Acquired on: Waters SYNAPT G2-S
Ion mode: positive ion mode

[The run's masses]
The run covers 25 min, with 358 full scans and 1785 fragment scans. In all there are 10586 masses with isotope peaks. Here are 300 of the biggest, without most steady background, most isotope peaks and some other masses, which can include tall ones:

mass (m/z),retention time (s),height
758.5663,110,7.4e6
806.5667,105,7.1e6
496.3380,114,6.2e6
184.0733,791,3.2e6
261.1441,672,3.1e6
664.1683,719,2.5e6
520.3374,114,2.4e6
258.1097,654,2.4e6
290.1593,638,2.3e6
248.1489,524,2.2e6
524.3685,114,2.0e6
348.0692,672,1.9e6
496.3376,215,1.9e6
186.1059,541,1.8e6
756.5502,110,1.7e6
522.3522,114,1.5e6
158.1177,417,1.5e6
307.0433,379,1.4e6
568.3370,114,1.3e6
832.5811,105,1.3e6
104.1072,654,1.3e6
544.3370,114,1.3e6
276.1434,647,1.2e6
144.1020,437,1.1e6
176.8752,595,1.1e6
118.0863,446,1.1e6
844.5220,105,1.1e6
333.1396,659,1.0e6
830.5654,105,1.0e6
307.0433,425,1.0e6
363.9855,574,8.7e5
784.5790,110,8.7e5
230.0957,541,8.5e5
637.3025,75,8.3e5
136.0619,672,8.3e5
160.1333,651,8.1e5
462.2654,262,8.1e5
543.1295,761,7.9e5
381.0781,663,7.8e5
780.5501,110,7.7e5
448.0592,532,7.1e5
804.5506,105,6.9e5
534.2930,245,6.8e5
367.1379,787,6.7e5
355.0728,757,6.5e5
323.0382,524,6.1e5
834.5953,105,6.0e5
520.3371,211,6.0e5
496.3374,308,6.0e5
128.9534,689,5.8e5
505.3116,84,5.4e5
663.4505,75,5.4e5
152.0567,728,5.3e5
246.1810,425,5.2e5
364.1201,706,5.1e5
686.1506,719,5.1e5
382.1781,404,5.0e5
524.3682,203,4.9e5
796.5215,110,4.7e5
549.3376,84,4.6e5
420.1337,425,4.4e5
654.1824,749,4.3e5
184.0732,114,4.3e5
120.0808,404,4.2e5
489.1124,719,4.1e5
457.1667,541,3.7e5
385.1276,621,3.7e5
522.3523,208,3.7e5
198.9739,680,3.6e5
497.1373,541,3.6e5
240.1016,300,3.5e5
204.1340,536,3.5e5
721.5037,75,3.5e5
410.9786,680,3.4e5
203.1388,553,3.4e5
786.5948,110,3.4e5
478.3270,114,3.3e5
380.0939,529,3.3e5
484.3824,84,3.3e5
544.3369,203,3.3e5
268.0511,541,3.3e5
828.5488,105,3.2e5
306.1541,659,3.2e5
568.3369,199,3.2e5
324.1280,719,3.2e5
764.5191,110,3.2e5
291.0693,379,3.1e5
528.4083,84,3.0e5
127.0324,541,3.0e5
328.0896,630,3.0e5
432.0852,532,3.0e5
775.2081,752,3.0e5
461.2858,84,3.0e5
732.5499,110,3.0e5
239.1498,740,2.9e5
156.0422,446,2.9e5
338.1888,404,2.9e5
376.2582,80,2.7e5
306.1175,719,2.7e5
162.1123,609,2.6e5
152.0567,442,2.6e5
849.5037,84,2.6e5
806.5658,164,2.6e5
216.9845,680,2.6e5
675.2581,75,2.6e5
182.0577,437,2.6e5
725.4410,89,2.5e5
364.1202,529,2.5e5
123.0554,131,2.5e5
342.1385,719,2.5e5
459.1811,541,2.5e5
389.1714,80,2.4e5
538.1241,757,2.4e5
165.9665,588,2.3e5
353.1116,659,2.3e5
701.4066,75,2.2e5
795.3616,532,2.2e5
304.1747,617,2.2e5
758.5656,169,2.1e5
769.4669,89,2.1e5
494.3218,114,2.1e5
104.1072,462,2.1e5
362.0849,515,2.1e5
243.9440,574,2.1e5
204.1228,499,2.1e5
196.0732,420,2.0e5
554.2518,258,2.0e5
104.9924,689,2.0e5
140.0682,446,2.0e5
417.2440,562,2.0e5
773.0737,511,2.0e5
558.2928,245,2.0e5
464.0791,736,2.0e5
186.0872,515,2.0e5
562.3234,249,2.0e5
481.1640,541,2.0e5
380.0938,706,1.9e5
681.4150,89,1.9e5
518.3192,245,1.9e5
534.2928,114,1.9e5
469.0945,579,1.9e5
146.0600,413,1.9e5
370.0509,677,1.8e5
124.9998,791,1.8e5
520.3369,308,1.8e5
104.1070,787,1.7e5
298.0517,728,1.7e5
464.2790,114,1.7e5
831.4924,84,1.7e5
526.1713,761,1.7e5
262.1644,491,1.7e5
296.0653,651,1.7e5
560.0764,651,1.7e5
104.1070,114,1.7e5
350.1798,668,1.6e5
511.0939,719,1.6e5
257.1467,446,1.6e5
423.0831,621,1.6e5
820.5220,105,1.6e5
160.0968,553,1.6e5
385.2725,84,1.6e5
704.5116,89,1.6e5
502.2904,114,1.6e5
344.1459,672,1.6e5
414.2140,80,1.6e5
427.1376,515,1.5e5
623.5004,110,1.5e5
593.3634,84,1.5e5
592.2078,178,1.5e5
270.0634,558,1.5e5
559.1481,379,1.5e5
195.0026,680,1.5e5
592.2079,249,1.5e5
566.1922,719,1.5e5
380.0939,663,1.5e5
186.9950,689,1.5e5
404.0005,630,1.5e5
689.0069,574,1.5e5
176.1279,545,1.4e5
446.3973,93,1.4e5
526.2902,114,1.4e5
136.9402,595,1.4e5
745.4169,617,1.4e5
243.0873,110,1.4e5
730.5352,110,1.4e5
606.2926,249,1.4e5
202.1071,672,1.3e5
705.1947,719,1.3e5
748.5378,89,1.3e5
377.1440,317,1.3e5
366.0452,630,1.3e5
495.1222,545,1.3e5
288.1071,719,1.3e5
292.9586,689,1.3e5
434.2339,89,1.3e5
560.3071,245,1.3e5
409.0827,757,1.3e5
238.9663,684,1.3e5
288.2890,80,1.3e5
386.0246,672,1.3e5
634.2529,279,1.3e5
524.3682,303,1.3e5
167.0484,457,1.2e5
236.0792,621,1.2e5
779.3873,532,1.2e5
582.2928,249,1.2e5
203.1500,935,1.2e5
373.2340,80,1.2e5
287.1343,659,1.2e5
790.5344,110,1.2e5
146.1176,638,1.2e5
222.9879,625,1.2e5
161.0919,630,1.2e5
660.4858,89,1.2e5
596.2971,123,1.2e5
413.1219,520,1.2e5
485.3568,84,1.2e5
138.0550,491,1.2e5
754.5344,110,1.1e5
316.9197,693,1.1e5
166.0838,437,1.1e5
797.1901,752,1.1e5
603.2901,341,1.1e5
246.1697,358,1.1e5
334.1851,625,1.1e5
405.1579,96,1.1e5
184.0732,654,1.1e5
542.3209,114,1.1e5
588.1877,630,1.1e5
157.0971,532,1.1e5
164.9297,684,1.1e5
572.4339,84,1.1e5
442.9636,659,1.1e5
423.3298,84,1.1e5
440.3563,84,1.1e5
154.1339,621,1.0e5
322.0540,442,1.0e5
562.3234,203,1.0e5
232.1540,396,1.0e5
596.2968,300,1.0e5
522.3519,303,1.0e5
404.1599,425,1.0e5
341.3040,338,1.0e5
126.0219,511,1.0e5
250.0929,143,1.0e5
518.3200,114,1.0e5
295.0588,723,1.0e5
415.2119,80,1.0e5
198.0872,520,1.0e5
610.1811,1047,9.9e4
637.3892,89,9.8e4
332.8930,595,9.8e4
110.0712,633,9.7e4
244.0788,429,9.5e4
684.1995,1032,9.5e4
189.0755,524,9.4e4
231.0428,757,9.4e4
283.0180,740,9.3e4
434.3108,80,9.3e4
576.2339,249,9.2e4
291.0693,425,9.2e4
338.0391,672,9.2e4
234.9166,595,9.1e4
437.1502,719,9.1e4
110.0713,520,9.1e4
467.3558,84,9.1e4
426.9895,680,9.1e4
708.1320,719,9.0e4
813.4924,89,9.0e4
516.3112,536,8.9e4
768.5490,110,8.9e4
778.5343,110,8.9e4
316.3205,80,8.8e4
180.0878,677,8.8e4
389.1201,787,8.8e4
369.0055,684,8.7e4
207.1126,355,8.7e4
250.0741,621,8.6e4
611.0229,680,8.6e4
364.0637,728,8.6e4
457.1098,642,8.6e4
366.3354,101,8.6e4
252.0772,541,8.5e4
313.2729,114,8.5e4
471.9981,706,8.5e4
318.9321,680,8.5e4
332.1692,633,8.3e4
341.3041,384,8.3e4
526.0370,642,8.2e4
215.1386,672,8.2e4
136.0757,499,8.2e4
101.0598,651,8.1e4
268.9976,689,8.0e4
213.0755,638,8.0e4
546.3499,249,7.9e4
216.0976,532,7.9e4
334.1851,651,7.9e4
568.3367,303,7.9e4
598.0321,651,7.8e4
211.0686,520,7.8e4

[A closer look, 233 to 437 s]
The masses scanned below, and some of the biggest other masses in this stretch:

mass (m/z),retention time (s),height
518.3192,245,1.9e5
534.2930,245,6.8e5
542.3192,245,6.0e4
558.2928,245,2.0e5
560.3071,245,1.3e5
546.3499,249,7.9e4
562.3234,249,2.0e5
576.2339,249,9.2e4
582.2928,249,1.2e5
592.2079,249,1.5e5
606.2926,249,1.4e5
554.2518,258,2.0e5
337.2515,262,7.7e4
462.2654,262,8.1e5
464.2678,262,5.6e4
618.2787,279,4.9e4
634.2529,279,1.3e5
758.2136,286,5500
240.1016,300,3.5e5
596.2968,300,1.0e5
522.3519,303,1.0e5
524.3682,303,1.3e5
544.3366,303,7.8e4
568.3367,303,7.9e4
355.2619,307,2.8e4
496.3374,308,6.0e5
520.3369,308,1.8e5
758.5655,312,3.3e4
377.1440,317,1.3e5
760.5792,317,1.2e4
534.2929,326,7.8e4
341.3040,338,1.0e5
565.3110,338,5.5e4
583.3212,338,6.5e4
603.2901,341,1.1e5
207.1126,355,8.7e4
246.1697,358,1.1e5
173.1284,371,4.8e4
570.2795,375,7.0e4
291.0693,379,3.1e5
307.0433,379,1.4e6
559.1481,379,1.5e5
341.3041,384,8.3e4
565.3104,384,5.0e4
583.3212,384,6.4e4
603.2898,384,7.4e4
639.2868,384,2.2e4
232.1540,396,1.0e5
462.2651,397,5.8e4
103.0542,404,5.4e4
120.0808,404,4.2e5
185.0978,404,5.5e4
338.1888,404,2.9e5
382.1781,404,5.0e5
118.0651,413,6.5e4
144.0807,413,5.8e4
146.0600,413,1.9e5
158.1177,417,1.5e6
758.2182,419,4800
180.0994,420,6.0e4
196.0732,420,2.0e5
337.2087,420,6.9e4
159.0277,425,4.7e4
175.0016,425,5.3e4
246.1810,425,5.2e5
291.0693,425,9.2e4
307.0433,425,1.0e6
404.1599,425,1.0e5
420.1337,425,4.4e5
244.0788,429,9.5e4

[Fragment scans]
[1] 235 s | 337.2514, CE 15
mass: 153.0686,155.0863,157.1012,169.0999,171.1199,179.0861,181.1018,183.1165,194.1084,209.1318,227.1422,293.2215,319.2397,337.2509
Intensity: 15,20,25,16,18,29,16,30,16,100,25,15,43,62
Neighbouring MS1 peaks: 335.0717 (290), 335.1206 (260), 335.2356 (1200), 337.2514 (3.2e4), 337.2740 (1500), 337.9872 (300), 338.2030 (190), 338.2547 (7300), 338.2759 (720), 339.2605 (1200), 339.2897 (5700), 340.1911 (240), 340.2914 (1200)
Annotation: Probably not a sample metabolite as such: calcium adduct ion, CaC18H37N2O+. Confidence 0.60.

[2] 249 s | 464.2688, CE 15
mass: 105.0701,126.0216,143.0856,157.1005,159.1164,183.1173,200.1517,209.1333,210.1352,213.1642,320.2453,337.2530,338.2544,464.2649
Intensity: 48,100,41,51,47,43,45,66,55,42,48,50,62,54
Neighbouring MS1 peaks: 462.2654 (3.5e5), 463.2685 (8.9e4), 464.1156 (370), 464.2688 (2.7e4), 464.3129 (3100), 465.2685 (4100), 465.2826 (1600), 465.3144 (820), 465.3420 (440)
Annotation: Fragments with one fitting formula: 159.1164 C12H15+, 157.1005 C12H13+, 143.0856 C11H11+, 105.0701 C8H9+.

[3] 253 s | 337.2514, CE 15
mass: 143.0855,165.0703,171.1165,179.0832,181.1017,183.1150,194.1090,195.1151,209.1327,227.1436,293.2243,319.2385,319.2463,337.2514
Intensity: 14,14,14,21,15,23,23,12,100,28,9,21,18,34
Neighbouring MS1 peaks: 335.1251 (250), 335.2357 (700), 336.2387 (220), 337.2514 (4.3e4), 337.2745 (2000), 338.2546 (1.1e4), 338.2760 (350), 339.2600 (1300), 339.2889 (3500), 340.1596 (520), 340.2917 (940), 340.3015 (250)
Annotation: Probably not a sample metabolite as such: calcium adduct ion, CaC18H37N2O+. Confidence 0.60.

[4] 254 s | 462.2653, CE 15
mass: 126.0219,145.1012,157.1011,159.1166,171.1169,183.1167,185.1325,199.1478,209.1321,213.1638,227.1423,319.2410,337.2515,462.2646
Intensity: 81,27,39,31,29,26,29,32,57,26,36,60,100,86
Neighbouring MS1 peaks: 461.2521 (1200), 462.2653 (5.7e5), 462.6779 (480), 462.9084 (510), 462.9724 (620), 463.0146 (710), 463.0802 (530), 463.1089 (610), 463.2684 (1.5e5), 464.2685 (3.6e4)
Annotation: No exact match. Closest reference: Taurodeoxycholic acid, CC(CCC(=O)NCCS(=O)(=O)O)C1CCC2C3CCC4CC(O)CCC4(C)C3CC(O)C12C ([M+H-2H2O]+ 464.2829), shifted by -2.0157 (-H2). Ion formula C26H40NO4S+. The link is tentative.
Fragment ions:
- m/z 126.0219 C2H8NO3S+
- m/z 145.1012 C11H13+
- m/z 157.1011 C12H13+
- m/z 159.1166 C12H15+
- m/z 171.1169 C13H15+
- m/z 183.1167 C14H15+
- m/z 185.1325 C14H17+
- m/z 199.1478 C15H19+
- m/z 209.1321 C16H17+
- m/z 213.1638 C16H21+
- m/z 227.1423 C16H19O+
- m/z 319.2410 C24H31+
- m/z 337.2515 C24H33O+ loss of C2H7NO3S
- m/z 462.2646 C26H40NO4S+ precursor

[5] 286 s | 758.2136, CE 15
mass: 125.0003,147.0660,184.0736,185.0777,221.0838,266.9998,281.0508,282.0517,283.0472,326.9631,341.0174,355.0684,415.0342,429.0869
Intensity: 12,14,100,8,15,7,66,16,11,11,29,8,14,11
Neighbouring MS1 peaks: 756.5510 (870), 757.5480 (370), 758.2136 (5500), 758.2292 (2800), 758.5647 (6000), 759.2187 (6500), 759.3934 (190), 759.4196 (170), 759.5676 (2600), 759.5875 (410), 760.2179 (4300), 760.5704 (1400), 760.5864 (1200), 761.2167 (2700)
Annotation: Reads as siloxane background ion. This scan alone may not settle the call. Confidence 0.93. The spectrum may be mixed.

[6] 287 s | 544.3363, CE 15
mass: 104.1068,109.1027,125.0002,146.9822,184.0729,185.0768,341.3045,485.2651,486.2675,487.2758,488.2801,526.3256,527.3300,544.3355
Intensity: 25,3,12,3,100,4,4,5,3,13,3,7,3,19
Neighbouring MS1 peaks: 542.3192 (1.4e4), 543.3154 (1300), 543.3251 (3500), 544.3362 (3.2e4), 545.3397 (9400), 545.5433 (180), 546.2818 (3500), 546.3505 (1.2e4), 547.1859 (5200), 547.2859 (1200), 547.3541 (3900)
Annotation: Likely the lipid LPC 20:4 (C28H50NO7P, [M+H]+). Confidence 0.89.
Fragment ions:
- m/z 104.1068 C5H14NO+
- m/z 125.0002 C2H6O4P+
- m/z 184.0729 C5H15NO4P+
- m/z 485.2651 C25H42O7P+ loss of C3H9N
- m/z 544.3355 C28H51NO7P+ precursor

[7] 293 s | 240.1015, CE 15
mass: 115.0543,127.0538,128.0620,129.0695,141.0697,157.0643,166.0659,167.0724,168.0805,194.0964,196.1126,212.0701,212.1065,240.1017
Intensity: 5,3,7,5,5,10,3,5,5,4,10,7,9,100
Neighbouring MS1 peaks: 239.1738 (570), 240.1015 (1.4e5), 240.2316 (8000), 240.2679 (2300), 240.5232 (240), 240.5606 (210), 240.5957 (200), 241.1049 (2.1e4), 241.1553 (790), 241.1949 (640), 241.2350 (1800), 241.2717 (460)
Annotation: Best ion formula, uncertain: C15H14NO2+. Confidence 0.54.
Chance of each structure for C15H13NO2 [M+H]+:
- 4-(6,7-dihydro-5H-cyclopenta[b]pyridin-3-yl)benzoic acid, O=C(O)c1ccc(-c2cnc3c(c2)CCC3)cc1: 0.06
- 5-(2,3-dihydro-1H-inden-5-yl)pyridine-3-carboxylic acid, O=C(O)c1cncc(-c2ccc3c(c2)CCC3)c1: 0.05
- not listed: 0.89
Fragment ions:
- m/z 115.0543 C9H7+ loss of C6H7NO2
- m/z 127.0538 C10H7+ loss of C5H7NO2
- m/z 128.0620 C10H8+•
- m/z 129.0695 C10H9+ loss of C5H5NO2
- m/z 141.0697 C11H9+ loss of C4H5NO2
- m/z 157.0643 C11H9O+ loss of C4H5NO
- m/z 166.0659 C12H8N+ loss of C3H6O2
- m/z 167.0724 C12H9N+•
- m/z 168.0805 C12H10N+ loss of C3H4O2
- m/z 194.0964 C14H12N+ loss of CH2O2
- m/z 196.1126 C14H14N+ loss of CO2
- m/z 212.0701 C13H10NO2+ loss of C2H4
- m/z 212.1065 C14H14NO+ loss of CO
- m/z 240.1017 C15H14NO2+ precursor

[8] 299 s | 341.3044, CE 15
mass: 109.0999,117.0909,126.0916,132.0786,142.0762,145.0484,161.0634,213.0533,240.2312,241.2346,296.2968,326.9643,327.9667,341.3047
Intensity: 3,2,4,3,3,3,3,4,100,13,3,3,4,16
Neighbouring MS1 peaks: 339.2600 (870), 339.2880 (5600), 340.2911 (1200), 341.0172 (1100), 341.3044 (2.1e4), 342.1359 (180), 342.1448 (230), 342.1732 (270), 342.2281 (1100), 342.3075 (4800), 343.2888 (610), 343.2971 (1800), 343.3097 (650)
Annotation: Best ion formula, uncertain: C21H41O3+. May be an in-source fragment. Much of the strong signal is not assigned to this ion.

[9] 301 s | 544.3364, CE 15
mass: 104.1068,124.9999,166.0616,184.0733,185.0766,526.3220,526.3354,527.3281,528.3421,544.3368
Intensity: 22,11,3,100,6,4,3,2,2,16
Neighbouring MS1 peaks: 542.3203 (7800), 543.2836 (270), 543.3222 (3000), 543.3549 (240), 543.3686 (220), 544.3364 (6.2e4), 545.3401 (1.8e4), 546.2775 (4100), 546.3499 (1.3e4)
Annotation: [M+H]+ of LPC 20:4, C28H50NO7P. Confidence 0.90.
Fragment ions:
- m/z 104.1068 C5H14NO+
- m/z 124.9999 C2H6O4P+
- m/z 184.0733 C5H15NO4P+
- m/z 544.3368 C28H51NO7P+ precursor

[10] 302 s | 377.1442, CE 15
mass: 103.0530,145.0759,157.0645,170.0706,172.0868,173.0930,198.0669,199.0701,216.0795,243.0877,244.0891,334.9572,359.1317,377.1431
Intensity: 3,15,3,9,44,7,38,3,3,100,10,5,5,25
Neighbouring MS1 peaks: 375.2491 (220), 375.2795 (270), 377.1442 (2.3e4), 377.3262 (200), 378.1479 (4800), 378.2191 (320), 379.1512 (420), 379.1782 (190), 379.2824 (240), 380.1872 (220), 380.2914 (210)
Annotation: Tentatively Riboflavin, Cc1cc2nc3c(=O)[nH]c(=O)nc-3n(CC(O)C(O)C(O)CO)c2cc1C (C17H20N4O6, [M+H]+). Confidence 0.62. Likely class: Pteridines and derivatives.
Chance of each structure for C17H20N4O6 [M+H]+:
- Riboflavin, Cc1cc2nc3c(=O)[nH]c(=O)nc-3n(CC(O)C(O)C(O)CO)c2cc1C: 0.62
- not listed: 0.38
Fragment ions:
- m/z 145.0759 C9H9N2+
- m/z 170.0706 C10H8N3+
- m/z 172.0868 C10H10N3+
- m/z 198.0669 C11H8N3O+ loss of C6H13NO5
- m/z 243.0877 C12H11N4O2+ loss of C5H10O4
- m/z 377.1431 C17H21N4O6+ precursor

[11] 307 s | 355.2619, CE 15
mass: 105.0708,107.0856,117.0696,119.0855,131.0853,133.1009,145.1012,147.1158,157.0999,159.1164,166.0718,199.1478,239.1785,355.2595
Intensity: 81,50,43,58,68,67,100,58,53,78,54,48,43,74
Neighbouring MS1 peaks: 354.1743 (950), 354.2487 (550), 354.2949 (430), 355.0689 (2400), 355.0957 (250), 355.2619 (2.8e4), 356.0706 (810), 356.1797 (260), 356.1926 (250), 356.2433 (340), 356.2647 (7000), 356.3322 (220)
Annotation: Ion formula C24H35O2+; adduct and structure open. Confidence 1.00. Likely class: Steroids and steroid derivatives.
Chance of each structure for C24H38O4 [M+H-2H2O]+:
- 7alpha-hydroxy-3-oxo-5beta-cholan-24-oate, CC(CCC(=O)O)C1CCC2C3C(O)CC4CC(=O)CCC4(C)C3CCC12C: 0.14
- Apocholic acid, CC(CCC(=O)O)C1CCC2=C3CCC4CC(O)CCC4(C)C3CC(O)C21C: 0.08
- CC(CCC=O)C1CCC2C3C(O)C=C4CC(O)CCC4(C)C3CC(O)C12C: 0.06
- not listed: 0.72
Fragment ions:
- m/z 105.0708 C8H9+
- m/z 107.0856 C8H11+
- m/z 117.0696 C9H9+
- m/z 119.0855 C9H11+
- m/z 131.0853 C10H11+
- m/z 133.1009 C10H13+
- m/z 145.1012 C11H13+
- m/z 159.1164 C12H15+ loss of C12H20O2
- m/z 199.1478 C15H19+ loss of C9H16O2
- m/z 239.1785 C18H23+ loss of C6H12O2
- m/z 355.2595 C24H35O2+ precursor

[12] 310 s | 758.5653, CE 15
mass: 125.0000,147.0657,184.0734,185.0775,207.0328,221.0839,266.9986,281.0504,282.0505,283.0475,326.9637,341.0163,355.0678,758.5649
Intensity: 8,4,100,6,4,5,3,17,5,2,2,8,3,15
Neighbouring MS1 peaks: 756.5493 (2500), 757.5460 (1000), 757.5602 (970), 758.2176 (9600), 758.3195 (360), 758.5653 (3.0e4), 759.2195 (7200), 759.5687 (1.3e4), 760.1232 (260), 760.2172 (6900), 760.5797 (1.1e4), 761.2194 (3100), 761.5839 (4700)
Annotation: Level 3: PC 34:2 | C42H80NO8P | [M+H]+.
Fragment ions:
- m/z 125.0000 C2H6O4P+
- m/z 147.0657 C6H11O4+
- m/z 184.0734 C5H15NO4P+
- m/z 758.5649 C42H81NO8P+ precursor

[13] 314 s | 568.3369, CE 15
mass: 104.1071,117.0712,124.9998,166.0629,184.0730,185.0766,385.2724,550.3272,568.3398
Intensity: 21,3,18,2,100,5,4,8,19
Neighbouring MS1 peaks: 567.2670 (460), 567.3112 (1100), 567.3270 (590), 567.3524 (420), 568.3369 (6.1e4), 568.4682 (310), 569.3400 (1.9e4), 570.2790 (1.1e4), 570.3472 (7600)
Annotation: Fragments are those of a lysophosphatidylcholine. Mass fits LPC 22:6, C30H50NO7P, as [M+H]+.
Fragment ions:
- m/z 104.1071 C5H14NO+
- m/z 124.9998 C2H6O4P+
- m/z 184.0730 C5H15NO4P+
- m/z 550.3272 C30H49NO6P+ loss of H2O
- m/z 568.3398 C30H51NO7P+ precursor

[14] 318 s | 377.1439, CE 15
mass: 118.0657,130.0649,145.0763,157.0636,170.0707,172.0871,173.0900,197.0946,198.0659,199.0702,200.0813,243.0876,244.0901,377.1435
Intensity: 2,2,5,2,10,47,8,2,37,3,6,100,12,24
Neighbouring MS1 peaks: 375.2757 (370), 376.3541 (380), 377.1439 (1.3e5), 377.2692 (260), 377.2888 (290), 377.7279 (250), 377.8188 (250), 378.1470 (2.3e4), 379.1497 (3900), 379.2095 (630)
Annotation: C17H20N4O6, [M+H]+: Riboflavin or an isomer (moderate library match). Cc1cc2nc3c(=O)[nH]c(=O)nc-3n(CC(O)C(O)C(O)CO)c2cc1C.
Fragment ions:
- m/z 172.0871 C10H10N3+
- m/z 198.0659 C11H8N3O+ loss of C6H13NO5
- m/z 200.0813 C11H10N3O+ loss of C6H11NO5
- m/z 243.0876 C12H11N4O2+ loss of C5H10O4
- m/z 377.1435 C17H21N4O6+ precursor

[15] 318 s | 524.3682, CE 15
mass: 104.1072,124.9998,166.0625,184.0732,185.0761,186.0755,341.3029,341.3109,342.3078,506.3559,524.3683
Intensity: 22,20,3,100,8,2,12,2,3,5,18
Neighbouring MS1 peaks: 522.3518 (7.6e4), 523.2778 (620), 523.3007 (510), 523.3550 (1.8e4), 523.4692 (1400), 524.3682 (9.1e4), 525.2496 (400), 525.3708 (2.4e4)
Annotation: Level 3: LPC 18:0 | C26H54NO7P | [M+H]+.
Fragment ions:
- m/z 104.1072 C5H14NO+
- m/z 124.9998 C2H6O4P+
- m/z 184.0732 C5H15NO4P+
- m/z 524.3683 C26H55NO7P+ precursor

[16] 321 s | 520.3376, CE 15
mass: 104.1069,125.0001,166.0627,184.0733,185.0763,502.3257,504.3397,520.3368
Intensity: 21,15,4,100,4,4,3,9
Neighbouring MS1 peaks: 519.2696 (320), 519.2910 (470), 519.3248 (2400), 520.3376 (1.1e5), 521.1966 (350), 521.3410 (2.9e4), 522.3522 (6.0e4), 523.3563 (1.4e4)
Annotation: Fragments are those of a lysophosphatidylcholine. Mass fits LPC 18:2, C26H50NO7P, as [M+H]+.
Fragment ions:
- m/z 104.1069 C5H14NO+
- m/z 125.0001 C2H6O4P+
- m/z 184.0733 C5H15NO4P+
- m/z 520.3368 C26H51NO7P+ precursor

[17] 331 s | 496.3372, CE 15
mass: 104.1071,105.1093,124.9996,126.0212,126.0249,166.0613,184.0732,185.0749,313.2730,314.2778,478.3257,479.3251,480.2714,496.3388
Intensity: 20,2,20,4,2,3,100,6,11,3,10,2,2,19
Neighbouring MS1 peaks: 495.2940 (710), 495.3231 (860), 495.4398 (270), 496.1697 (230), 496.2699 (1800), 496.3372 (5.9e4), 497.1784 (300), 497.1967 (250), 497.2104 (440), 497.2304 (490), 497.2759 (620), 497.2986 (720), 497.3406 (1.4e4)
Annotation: lysophosphatidylcholine; LPC 16:0; C24H50NO7P; [M+H]+.
Fragment ions:
- m/z 104.1071 C5H14NO+
- m/z 124.9996 C2H6O4P+
- m/z 184.0732 C5H15NO4P+
- m/z 313.2730 C19H37O3+ loss of C5H14NO4P
- m/z 496.3388 C24H51NO7P+ precursor

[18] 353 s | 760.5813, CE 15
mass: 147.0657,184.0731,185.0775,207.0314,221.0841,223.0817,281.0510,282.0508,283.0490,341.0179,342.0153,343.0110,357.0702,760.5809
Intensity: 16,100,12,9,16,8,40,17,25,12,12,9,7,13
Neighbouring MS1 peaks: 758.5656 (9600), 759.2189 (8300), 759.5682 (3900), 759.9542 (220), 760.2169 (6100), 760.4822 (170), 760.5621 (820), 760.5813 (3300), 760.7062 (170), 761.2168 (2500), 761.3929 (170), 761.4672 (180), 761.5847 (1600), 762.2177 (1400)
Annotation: C42H83NO8P+; most likely C42H82NO8P as [M+H]+. No structure assigned. Confidence 0.95. Likely class: Glycerophospholipids.
Fragment ions:
- m/z 147.0657 C6H11O4+
- m/z 184.0731 C5H15NO4P+
- m/z 221.0841 C15H11NO+•
- m/z 760.5809 C42H83NO8P+ precursor

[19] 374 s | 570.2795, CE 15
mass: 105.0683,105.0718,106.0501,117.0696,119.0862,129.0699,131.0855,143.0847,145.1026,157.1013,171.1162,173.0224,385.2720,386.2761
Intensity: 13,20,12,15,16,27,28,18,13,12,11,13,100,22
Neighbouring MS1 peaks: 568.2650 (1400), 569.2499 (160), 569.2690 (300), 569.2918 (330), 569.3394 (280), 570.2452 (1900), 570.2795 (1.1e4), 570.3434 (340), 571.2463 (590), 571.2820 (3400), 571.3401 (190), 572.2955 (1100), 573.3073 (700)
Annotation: Tentative: LPS 22:6 (C28H44NO9P, [M+H]+).
Fragment ions:
- m/z 106.0501 C3H8NO3+
- m/z 117.0696 C9H9+
- m/z 119.0862 C9H11+
- m/z 129.0699 C10H9+
- m/z 131.0855 C10H11+
- m/z 143.0847 C11H11+
- m/z 157.1013 C12H13+
- m/z 171.1162 C13H15+

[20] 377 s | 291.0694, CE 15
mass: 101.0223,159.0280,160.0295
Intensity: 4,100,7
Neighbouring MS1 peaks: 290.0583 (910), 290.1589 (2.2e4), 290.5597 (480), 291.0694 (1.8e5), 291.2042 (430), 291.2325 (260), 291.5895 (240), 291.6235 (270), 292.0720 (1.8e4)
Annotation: [M+Na]+ of C10H12N4O5: Inosine, O=c1nc[nH]c2c1ncn2C1OC(CO)C(O)C1O. Confidence 0.94.
Chance of each structure for C10H12N4O5 [M+Na]+:
- Inosine, O=c1nc[nH]c2c1ncn2C1OC(CO)C(O)C1O: 0.94
- not listed: 0.06
Fragment ions:
- m/z 159.0280 C5H4N4NaO+ loss of C5H8O4

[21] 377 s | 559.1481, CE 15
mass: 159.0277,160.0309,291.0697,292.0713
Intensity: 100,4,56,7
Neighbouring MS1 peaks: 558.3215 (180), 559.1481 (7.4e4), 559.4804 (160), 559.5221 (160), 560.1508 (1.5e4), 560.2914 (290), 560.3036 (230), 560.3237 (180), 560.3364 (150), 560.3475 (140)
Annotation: Appears at about the same time as scan 20, and together they fit one molecule, C10H12N4O5, as [M+Na]+ there and [2M+Na]+ here. So this ion is probably C20H24N8NaO10+.
Fragment ions:
- m/z 159.0277 C5H4N4NaO+

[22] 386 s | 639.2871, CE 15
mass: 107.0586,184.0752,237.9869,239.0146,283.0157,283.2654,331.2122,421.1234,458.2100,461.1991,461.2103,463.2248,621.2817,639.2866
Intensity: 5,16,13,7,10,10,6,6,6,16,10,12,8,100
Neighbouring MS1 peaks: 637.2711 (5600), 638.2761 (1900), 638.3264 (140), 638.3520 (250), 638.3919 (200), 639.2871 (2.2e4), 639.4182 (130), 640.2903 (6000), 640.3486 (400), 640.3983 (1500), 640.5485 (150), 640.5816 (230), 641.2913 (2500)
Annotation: Best formula C33H37F3N6O4 as [M+H]+; not identified further.
Fragment ions:
- m/z 184.0752 C12H10NO+
- m/z 331.2122 C18H27N4O2+
- m/z 621.2817 C33H36F3N6O3+ loss of H2O
- m/z 639.2866 C33H38F3N6O4+ precursor

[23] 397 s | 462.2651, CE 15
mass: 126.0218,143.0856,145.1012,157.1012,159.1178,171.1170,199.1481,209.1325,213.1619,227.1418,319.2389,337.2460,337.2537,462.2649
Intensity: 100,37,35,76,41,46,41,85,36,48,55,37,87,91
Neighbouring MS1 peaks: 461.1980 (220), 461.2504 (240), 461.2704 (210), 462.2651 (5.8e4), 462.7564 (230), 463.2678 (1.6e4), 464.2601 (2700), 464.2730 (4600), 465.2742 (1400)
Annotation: Best ion formula, uncertain: C26H40NO4S+. Confidence 0.64.
Fragment ions:
- m/z 126.0218 C2H8NO3S+
- m/z 143.0856 C11H11+
- m/z 145.1012 C11H13+
- m/z 157.1012 C12H13+
- m/z 171.1170 C13H15+
- m/z 199.1481 C15H19+
- m/z 209.1325 C16H17+
- m/z 337.2537 C24H33O+ loss of C2H7NO3S
- m/z 462.2649 C26H40NO4S+ precursor

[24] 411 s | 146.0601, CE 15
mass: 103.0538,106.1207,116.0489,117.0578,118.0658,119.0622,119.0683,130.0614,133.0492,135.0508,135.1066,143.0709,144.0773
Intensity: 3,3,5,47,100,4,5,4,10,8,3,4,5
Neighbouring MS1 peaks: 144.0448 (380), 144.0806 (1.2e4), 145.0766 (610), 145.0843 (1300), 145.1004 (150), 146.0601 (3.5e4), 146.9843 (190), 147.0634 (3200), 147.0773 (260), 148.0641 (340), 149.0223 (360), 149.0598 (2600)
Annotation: Ion formula C9H8NO+; adduct and structure open. Confidence 1.00.
Fragment ions:
- m/z 116.0489 C8H6N+ loss of CH2O
- m/z 117.0578 C8H7N+•
- m/z 118.0658 C8H8N+ loss of CO

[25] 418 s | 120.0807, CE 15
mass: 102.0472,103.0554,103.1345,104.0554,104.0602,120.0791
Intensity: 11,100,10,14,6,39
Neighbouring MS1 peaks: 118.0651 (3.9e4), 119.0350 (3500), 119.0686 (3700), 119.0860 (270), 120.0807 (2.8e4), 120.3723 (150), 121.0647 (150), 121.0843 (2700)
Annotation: Ion formula C8H10N+; adduct and structure open. This scan alone may not settle the call.

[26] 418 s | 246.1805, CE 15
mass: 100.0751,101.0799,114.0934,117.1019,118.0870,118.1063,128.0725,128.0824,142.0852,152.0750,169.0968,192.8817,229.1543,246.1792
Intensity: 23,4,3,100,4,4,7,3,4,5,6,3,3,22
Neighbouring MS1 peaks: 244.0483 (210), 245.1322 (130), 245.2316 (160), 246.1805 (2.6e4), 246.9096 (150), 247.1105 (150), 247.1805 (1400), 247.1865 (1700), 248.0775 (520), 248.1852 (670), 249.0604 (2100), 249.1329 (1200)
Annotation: Candidate ion formulas, none certain: C11H24N3O3+, score 0.39. Fragments with one fitting formula: 117.1019 C5H13N2O+.

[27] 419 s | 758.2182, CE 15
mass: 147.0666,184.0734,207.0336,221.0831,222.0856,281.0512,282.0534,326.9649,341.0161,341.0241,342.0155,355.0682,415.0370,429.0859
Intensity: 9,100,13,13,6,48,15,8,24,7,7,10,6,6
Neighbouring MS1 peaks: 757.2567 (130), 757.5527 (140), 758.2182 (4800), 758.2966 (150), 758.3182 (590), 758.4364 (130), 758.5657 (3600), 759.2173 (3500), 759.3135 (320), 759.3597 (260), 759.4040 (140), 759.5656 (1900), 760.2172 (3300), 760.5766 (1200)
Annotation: Reads as siloxane background ion. This scan alone may not settle the call. Confidence 0.93. The spectrum may be mixed.

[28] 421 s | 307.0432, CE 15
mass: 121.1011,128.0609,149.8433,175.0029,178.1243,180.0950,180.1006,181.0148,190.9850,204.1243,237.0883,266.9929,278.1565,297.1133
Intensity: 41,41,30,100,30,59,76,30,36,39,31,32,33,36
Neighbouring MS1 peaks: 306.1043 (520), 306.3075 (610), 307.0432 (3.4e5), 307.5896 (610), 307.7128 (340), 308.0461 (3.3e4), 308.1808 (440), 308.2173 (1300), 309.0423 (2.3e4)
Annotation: Precursor loses C5H8O4 to 175.0029.

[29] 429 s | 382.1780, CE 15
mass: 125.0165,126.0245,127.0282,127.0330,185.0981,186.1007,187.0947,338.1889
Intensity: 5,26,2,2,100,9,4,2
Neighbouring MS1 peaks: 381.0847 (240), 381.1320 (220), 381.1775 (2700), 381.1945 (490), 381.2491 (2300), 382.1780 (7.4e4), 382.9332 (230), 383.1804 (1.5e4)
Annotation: Candidate ion formulas, none certain: C18H28N3O4S+, score 0.65. The first would be C18H27N3O4S as [M+H]+.

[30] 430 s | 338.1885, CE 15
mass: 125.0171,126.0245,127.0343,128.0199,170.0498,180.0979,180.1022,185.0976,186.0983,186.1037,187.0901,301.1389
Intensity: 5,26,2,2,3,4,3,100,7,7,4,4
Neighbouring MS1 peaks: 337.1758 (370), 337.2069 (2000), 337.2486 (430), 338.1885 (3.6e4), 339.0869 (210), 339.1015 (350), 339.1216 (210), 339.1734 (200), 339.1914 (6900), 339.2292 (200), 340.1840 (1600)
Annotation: Candidate ion formulas, none certain: C17H28N3O2S+, score 0.38.

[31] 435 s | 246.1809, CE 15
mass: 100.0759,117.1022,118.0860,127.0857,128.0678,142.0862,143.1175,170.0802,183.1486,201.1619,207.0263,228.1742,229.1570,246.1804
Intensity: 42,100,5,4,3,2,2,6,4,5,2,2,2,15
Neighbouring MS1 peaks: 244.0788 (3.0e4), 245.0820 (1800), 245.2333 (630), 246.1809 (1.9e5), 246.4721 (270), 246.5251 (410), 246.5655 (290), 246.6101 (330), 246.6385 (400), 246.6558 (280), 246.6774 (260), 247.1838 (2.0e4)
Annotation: Candidate ion formulas, none certain: C11H24N3O3+, score 0.63. The first would be C11H23N3O3 as [M+H]+. Under C11H24N3O3+: fragment formulas: 127.0857 C6H11N2O+, 118.0860 C5H12NO2+, 117.1022 C5H13N2O+, 100.0759 C5H10NO+.

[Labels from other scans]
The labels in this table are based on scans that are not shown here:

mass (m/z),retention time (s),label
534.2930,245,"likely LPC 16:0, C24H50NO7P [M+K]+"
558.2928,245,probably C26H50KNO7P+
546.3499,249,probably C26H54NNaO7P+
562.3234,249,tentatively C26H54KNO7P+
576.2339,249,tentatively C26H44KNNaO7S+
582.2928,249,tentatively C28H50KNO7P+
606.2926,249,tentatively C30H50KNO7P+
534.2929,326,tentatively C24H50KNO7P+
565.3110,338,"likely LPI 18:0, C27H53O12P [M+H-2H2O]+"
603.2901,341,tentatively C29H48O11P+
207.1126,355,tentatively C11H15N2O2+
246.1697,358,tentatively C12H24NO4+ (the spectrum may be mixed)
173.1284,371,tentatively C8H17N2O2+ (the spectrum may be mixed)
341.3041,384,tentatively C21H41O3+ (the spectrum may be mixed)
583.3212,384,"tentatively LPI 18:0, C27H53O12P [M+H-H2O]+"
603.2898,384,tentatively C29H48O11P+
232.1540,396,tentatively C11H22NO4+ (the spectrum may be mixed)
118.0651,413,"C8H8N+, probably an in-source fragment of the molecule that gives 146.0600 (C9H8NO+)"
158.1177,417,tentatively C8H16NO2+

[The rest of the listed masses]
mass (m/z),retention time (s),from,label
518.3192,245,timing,probably [M+Na]+ of the molecule that gives 534.2930 (likely LPC 16:0)
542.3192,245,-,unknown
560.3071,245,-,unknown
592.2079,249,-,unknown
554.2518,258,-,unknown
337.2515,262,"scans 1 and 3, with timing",probably an in-source fragment of the molecule that gives 462.2654 (C26H40NO4S+)
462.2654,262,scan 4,C26H40NO4S+
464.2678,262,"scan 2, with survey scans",probably an isotope peak of 462.2654
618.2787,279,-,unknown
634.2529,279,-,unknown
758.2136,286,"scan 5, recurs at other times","probably a siloxane background ion (perhaps background, or a peak's tail)"
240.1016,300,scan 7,tentatively C15H14NO2+
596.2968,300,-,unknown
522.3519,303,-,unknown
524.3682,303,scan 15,"LPC 18:0, C26H54NO7P [M+H]+"
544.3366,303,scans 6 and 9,"likely LPC 20:4, C28H50NO7P [M+H]+"
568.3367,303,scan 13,"LPC 22:6, C30H50NO7P [M+H]+"
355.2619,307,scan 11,C24H35O2+
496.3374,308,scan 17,"LPC 16:0, C24H50NO7P [M+H]+"
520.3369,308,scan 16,"LPC 18:2, C26H50NO7P [M+H]+"
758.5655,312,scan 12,"PC 34:2, C42H80NO8P [M+H]+"
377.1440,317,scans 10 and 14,"tentatively Riboflavin, C17H20N4O6 [M+H]+"
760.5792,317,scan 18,probably C42H82NO8P [M+H]+
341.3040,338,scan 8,tentatively C21H41O3+ (the spectrum may be mixed)
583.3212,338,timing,probably [M+H-H2O]+ of the molecule that gives 565.3110 (likely LPI 18:0)
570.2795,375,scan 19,"tentatively LPS 22:6 or an isomer, C28H44NO9P [M+H]+"
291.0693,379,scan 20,"Inosine, C10H12N4O5 [M+Na]+"
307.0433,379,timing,probably [M+K]+ of the molecule that gives 291.0693 (Inosine)
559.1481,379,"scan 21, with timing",probably [2M+Na]+ of the molecule that gives 291.0693 (Inosine)
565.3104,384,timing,probably [M+H-2H2O]+ of the molecule that gives 583.3212 (tentatively LPI 18:0)
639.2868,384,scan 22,probably C33H37F3N6O4 [M+H]+
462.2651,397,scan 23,tentatively C26H40NO4S+
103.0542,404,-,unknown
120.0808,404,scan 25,probably C8H10N+
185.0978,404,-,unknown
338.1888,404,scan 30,unknown
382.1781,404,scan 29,unknown
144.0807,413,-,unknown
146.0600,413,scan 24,C9H8NO+
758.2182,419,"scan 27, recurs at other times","probably a siloxane background ion (perhaps background, or a peak's tail)"
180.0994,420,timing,probably [M+Na]+ of the molecule that gives 158.1177 (tentatively C8H15NO2)
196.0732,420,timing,probably [M+K]+ of the molecule that gives 158.1177 (tentatively C8H15NO2)
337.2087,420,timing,probably [2M+Na]+ of the molecule that gives 158.1177 (tentatively C8H15NO2)
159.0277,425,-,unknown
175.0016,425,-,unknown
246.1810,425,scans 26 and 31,unknown
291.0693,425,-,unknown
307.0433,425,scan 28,unknown
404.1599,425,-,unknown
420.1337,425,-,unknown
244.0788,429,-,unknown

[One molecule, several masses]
- At 245 s, 2 masses probably come from one molecule, likely LPC 16:0 (C24H50NO7P): 534.2930 [M+K]+ and 518.3192 [M+Na]+.
- At 338 s, 2 masses probably come from one molecule, likely LPI 18:0 (C27H53O12P): 565.3110 [M+H-2H2O]+ and 583.3212 [M+H-H2O]+.
- At 379 s, 3 masses probably come from one molecule, Inosine (C10H12N4O5): 291.0693 [M+Na]+, 307.0433 [M+K]+ and 559.1481 [2M+Na]+.
- At 384 s, 2 masses probably come from one molecule, tentatively LPI 18:0 (C27H53O12P): 583.3212 [M+H-H2O]+ and 565.3104 [M+H-2H2O]+.
- At 417 s, 4 masses probably come from one molecule, C8H15NO2: 158.1177 [M+H]+, 180.0994 [M+Na]+, 196.0732 [M+K]+ and 337.2087 [2M+Na]+.